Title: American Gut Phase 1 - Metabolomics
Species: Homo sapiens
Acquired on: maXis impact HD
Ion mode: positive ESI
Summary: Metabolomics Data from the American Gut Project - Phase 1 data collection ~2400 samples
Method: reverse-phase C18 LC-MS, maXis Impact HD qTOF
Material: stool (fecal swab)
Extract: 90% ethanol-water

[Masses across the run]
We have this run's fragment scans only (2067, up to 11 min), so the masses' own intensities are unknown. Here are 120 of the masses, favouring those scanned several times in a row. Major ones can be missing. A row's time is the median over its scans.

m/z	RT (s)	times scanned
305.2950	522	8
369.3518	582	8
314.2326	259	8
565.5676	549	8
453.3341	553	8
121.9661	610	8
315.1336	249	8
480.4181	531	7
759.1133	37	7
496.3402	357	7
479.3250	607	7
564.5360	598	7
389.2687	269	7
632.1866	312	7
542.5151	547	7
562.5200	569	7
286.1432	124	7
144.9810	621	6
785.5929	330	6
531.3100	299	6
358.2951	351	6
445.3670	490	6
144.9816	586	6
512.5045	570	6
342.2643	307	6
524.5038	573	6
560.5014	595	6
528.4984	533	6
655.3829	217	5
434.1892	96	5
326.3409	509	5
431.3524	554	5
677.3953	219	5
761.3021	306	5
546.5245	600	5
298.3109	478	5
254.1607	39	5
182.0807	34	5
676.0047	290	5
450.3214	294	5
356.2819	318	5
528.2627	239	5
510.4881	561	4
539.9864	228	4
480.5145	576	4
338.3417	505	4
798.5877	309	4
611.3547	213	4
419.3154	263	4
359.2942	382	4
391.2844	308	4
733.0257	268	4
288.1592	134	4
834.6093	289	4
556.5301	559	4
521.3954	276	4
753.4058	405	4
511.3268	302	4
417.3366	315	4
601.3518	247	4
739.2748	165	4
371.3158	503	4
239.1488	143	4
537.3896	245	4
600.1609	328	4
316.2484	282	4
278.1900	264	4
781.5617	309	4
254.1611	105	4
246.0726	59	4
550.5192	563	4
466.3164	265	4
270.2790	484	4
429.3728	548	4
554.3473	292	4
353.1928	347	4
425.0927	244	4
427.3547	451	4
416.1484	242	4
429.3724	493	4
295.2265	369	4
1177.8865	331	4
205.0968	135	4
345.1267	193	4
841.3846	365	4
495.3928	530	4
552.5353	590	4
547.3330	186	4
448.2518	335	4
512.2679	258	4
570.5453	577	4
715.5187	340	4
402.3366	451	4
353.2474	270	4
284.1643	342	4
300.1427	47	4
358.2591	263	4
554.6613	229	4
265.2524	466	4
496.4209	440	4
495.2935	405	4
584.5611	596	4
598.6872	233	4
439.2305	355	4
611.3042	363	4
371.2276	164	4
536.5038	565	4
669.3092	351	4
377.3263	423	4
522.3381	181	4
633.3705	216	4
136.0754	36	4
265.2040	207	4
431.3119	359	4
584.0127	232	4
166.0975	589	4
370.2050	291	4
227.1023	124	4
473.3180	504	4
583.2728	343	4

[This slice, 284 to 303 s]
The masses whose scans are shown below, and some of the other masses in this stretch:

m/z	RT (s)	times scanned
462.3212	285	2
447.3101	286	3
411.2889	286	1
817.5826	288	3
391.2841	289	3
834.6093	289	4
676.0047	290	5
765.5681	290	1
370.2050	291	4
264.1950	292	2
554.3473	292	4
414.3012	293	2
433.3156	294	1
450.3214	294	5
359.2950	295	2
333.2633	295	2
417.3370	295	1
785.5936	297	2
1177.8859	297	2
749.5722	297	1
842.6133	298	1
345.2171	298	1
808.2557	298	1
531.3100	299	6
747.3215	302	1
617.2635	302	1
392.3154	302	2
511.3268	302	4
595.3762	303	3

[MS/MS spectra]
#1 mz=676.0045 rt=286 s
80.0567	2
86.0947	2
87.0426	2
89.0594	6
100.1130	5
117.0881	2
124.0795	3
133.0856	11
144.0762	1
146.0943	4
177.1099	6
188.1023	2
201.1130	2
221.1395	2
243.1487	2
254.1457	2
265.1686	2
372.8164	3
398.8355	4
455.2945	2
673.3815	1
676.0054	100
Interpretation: Fragments with one fitting formula: 144.0762 C5H10N3O2+, 133.0856 C6H13O3+, 89.0594 C4H9O2+. Possible markers: 133.0856 (polyethylene glycol unit), 89.0594 (polyethylene glycol unit).

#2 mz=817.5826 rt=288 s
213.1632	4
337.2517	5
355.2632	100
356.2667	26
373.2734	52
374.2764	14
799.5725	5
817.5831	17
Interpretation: Composition C48H81O10+; not identified further.

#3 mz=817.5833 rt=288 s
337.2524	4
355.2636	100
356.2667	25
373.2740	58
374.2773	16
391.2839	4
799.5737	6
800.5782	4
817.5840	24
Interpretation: Composition C48H81O10+; not identified further.

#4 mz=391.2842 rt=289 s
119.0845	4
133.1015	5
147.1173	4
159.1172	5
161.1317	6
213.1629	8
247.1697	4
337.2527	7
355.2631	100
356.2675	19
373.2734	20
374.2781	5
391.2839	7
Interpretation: Composition C24H39O4+; not identified further. (p = 1.00) Class: Steroids and steroid derivatives.

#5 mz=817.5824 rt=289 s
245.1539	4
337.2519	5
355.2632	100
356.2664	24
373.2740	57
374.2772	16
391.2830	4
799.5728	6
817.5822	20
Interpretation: Composition C48H81O10+; not identified further.

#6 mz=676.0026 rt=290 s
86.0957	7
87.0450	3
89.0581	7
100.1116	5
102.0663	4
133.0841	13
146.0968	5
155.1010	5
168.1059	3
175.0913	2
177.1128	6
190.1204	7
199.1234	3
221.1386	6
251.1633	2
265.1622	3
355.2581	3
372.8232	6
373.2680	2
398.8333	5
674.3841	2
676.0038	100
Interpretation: Fragments with one fitting formula: 100.1116 C6H14N+, 86.0957 C5H12N+. Possible markers: 86.0957 (leucine or isoleucine immonium).

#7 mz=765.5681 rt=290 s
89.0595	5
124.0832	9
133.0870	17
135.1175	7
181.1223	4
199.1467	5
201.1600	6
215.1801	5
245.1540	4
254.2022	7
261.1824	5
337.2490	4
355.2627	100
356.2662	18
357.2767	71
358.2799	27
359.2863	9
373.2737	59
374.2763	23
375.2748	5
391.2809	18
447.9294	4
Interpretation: Composition C48H77O7+; not identified further. (p = 0.91). Class: Steroids and steroid derivatives.
Ranked candidates:
- CC(CCC(=O)O)C1CCC2C3C(O)CC4CC(OC(=O)CCC(C)C5CCC6C7C(O)CC8CC(O)CCC8(C)C7CC(O)C56C)CCC4(C)C3CCC12C as [M+H-H2O]+, p=14%
- CC(CCC(=O)OC1CCC2(C)C(C1)CC(O)C1C2CCC2(C)C(C(C)CCC(=O)O)CCC12)C1CCC2C3C(O)CC4CC(=O)CCC4(C)C3CCC12C as [M+H]+ (in silico), p=8%
- CC(CCC(=O)OC1CCC2(C)C(C1)CC(O)C1C2CC(O)C2(C)C(C(C)CCC(=O)O)CCC12)C1CCC2C3C(O)CC4CC(O)CCC4(C)C3CCC12C as [M+H-H2O]+, p=6%
- something else, p=72%

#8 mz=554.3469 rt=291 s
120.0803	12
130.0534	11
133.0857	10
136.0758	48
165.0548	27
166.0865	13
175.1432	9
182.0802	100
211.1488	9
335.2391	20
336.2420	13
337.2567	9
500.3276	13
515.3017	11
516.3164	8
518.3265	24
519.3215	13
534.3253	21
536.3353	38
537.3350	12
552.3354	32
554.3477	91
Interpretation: Composition C33H48NO6+; not identified further. (p = 0.99). Class: Steroids and steroid derivatives.
Ranked candidates for C33H47NO6 [M+H]+:
- 7-oxotyrosinolithocholic acid, CC(CCC(=O)NC(Cc1ccc(O)cc1)C(=O)O)C1CCC2C3C(=O)CC4CC(O)CCC4(C)C3CCC12C, p=14%
- CC(CCC(=O)NC(Cc1ccc(O)cc1)C(=O)O)C1CCC2C3CCC4CC(O)CCC4(C)C3CC(=O)C12C (in silico), p=3%
- something else, p=83%

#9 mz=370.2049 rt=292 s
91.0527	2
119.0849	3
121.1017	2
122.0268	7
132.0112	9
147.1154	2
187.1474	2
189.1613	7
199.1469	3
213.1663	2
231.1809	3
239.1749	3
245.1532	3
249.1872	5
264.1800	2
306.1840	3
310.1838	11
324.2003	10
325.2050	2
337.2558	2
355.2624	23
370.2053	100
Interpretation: Losses from the precursor: C2H4O2 to 310.1838. Best ion formula, uncertain: C19H32NO4S+. A better scan would help confirm this.

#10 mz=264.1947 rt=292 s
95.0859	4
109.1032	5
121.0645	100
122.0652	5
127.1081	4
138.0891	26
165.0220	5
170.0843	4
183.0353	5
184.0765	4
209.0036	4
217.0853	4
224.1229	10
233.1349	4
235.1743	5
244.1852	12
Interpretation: Fragments with one fitting formula: 121.0645 C8H9O+. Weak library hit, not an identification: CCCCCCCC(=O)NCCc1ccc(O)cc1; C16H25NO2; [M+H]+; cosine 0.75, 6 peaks.

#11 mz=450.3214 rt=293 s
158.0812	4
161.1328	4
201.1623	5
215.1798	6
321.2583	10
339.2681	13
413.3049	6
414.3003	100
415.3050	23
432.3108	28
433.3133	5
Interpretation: Level 2: Glycoursodeoxycholic acid | C26H43NO5 | [M+H]+ | CC(CCC(O)=NCC(=O)O)C1CCC2C3C(O)CC4CC(O)CCC4(C)C3CCC12C. Class: Lipids and lipid-like molecules > Steroids and steroid derivatives.

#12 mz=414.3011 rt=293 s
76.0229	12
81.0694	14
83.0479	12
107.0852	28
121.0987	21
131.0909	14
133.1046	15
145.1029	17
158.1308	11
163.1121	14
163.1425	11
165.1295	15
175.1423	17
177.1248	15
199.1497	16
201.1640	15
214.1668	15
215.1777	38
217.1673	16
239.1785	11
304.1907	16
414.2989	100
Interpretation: Best ion formula, uncertain: C26H40NO3+. A better scan would help confirm this.

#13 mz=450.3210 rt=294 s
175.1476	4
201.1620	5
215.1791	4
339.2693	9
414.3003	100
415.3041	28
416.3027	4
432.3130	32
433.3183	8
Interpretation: Composition C26H44NO5+; not identified further.

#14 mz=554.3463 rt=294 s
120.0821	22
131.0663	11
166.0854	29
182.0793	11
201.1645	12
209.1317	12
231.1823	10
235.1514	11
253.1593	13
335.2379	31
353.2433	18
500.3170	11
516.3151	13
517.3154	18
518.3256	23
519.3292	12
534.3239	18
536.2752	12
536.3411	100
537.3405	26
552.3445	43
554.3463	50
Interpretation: Composition C33H48NO6+; not identified further. A better scan would help confirm this.

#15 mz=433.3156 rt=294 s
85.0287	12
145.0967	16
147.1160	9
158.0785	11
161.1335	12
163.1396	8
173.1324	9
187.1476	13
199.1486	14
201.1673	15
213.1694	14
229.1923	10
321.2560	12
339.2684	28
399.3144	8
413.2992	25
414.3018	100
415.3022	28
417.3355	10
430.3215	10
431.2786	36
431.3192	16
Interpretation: Fragments with one fitting formula: 173.1324 C13H17+, 147.1160 C11H15+, 145.0967 C6H13N2O2+, 85.0287 C4H5O2+.

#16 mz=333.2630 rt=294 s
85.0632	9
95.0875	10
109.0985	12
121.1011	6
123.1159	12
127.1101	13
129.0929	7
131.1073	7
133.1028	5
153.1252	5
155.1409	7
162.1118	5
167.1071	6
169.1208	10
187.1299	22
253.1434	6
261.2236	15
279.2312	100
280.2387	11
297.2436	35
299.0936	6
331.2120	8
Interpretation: Losses from the precursor: 3 H2O to 279.2312. C18H37O5+; most likely C18H36O5 as [M+H]+. No structure assigned. (p = 0.82).
Ranked candidates for C18H36O5 [M+H]+:
- Isophloionolic acid, O=C(O)CCCCCCCC(O)C(O)CCCCCCCCO, p=16%
- 9,10,13-trihydroxystearic acid, CCCCCC(O)CCC(O)C(O)CCCCCCCC(=O)O, p=5%
- 9,10,12-trihydroxyoctadecanoic acid, CCCCCCC(O)CC(O)C(O)CCCCCCCC(=O)O, p=4%
- something else, p=75%

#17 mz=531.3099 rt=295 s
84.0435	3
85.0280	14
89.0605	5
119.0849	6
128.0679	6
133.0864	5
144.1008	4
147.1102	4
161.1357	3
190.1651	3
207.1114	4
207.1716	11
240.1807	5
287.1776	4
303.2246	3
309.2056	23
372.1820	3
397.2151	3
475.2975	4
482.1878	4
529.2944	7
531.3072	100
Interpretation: Fragments with one fitting formula: 119.0849 C9H11+, 85.0280 C4H5O2+, 84.0435 C4H6NO+.

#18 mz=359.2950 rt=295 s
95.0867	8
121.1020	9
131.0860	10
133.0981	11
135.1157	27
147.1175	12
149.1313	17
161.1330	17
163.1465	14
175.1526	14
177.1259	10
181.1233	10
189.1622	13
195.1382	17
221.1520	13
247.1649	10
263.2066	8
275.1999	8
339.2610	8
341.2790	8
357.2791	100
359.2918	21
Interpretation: Composition C24H39O2+; not identified further.

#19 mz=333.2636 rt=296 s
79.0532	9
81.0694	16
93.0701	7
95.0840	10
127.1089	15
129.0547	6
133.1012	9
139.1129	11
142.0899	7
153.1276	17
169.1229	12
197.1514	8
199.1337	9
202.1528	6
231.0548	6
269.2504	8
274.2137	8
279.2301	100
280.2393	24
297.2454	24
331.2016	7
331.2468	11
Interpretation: Losses from the precursor: 3 H2O to 279.2301. C18H37O5+; most likely C18H36O5 as [M+H]+. No structure assigned. (p = 0.80) Class: Fatty Acyls.

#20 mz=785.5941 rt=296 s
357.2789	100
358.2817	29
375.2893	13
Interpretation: Composition C48H81O8+; not identified further.

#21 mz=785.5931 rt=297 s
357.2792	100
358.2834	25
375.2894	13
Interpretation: Composition C48H81O8+; not identified further.

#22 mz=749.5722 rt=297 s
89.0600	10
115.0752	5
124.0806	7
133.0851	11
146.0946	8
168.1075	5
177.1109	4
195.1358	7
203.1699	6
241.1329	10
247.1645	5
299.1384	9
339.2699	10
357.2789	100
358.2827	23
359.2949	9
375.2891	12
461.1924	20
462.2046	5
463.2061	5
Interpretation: Best ion formula, uncertain: C48H77O6+.

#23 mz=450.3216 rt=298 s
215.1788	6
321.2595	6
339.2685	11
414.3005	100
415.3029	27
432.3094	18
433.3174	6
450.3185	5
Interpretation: Losses from the precursor: H2O to 432.3094. Composition C26H44NO5+; not identified further.

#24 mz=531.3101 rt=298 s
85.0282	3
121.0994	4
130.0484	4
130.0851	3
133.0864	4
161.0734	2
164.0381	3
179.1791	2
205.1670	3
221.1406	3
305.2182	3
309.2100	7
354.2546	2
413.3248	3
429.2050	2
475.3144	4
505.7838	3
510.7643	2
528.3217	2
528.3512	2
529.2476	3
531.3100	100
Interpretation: Fragments with one fitting formula: 85.0282 C4H5O2+.

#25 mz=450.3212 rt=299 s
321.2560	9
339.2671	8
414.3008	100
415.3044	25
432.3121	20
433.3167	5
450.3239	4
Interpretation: Composition C26H44NO5+; not identified further. A better scan would help confirm this.

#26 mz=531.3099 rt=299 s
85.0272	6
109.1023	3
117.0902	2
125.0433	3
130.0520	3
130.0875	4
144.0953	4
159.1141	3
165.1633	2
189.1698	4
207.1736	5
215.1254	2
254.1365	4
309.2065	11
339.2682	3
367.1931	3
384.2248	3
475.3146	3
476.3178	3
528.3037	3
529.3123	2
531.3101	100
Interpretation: Fragments with one fitting formula: 165.1633 C12H21+, 117.0902 C6H13O2+.

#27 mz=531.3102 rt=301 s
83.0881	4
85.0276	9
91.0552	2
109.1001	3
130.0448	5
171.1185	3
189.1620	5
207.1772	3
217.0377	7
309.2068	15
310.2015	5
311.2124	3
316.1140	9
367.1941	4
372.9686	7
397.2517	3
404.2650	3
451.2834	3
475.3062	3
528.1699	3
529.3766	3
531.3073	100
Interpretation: Fragments with one fitting formula: 85.0276 C4H5O2+.

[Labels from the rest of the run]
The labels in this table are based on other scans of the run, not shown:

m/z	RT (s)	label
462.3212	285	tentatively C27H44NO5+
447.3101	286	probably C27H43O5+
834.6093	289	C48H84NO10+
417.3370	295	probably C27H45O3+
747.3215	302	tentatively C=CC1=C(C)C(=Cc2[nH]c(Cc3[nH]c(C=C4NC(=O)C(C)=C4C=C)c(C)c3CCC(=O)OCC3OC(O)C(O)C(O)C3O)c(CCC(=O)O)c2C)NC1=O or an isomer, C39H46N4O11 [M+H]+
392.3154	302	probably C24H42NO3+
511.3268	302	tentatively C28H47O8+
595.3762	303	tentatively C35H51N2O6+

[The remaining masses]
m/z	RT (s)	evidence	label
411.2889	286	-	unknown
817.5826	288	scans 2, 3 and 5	probably C48H81O10+
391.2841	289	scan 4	C24H39O4+
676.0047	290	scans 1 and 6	unknown
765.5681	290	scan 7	C48H77O7+
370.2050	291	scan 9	tentatively C19H32NO4S+
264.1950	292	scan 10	unknown
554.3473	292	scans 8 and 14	C33H48NO6+
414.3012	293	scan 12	tentatively C26H40NO3+
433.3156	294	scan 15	unknown
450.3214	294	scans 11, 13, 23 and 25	putatively Glycoursodeoxycholic acid, C26H43NO5 [M+H]+
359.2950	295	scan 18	probably C24H39O2+
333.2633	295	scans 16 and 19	probably C18H36O5 [M+H]+
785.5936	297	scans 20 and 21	probably C48H81O8+
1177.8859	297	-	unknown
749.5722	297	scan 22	tentatively C48H77O6+
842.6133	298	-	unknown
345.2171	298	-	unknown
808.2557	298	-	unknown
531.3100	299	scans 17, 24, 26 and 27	unknown
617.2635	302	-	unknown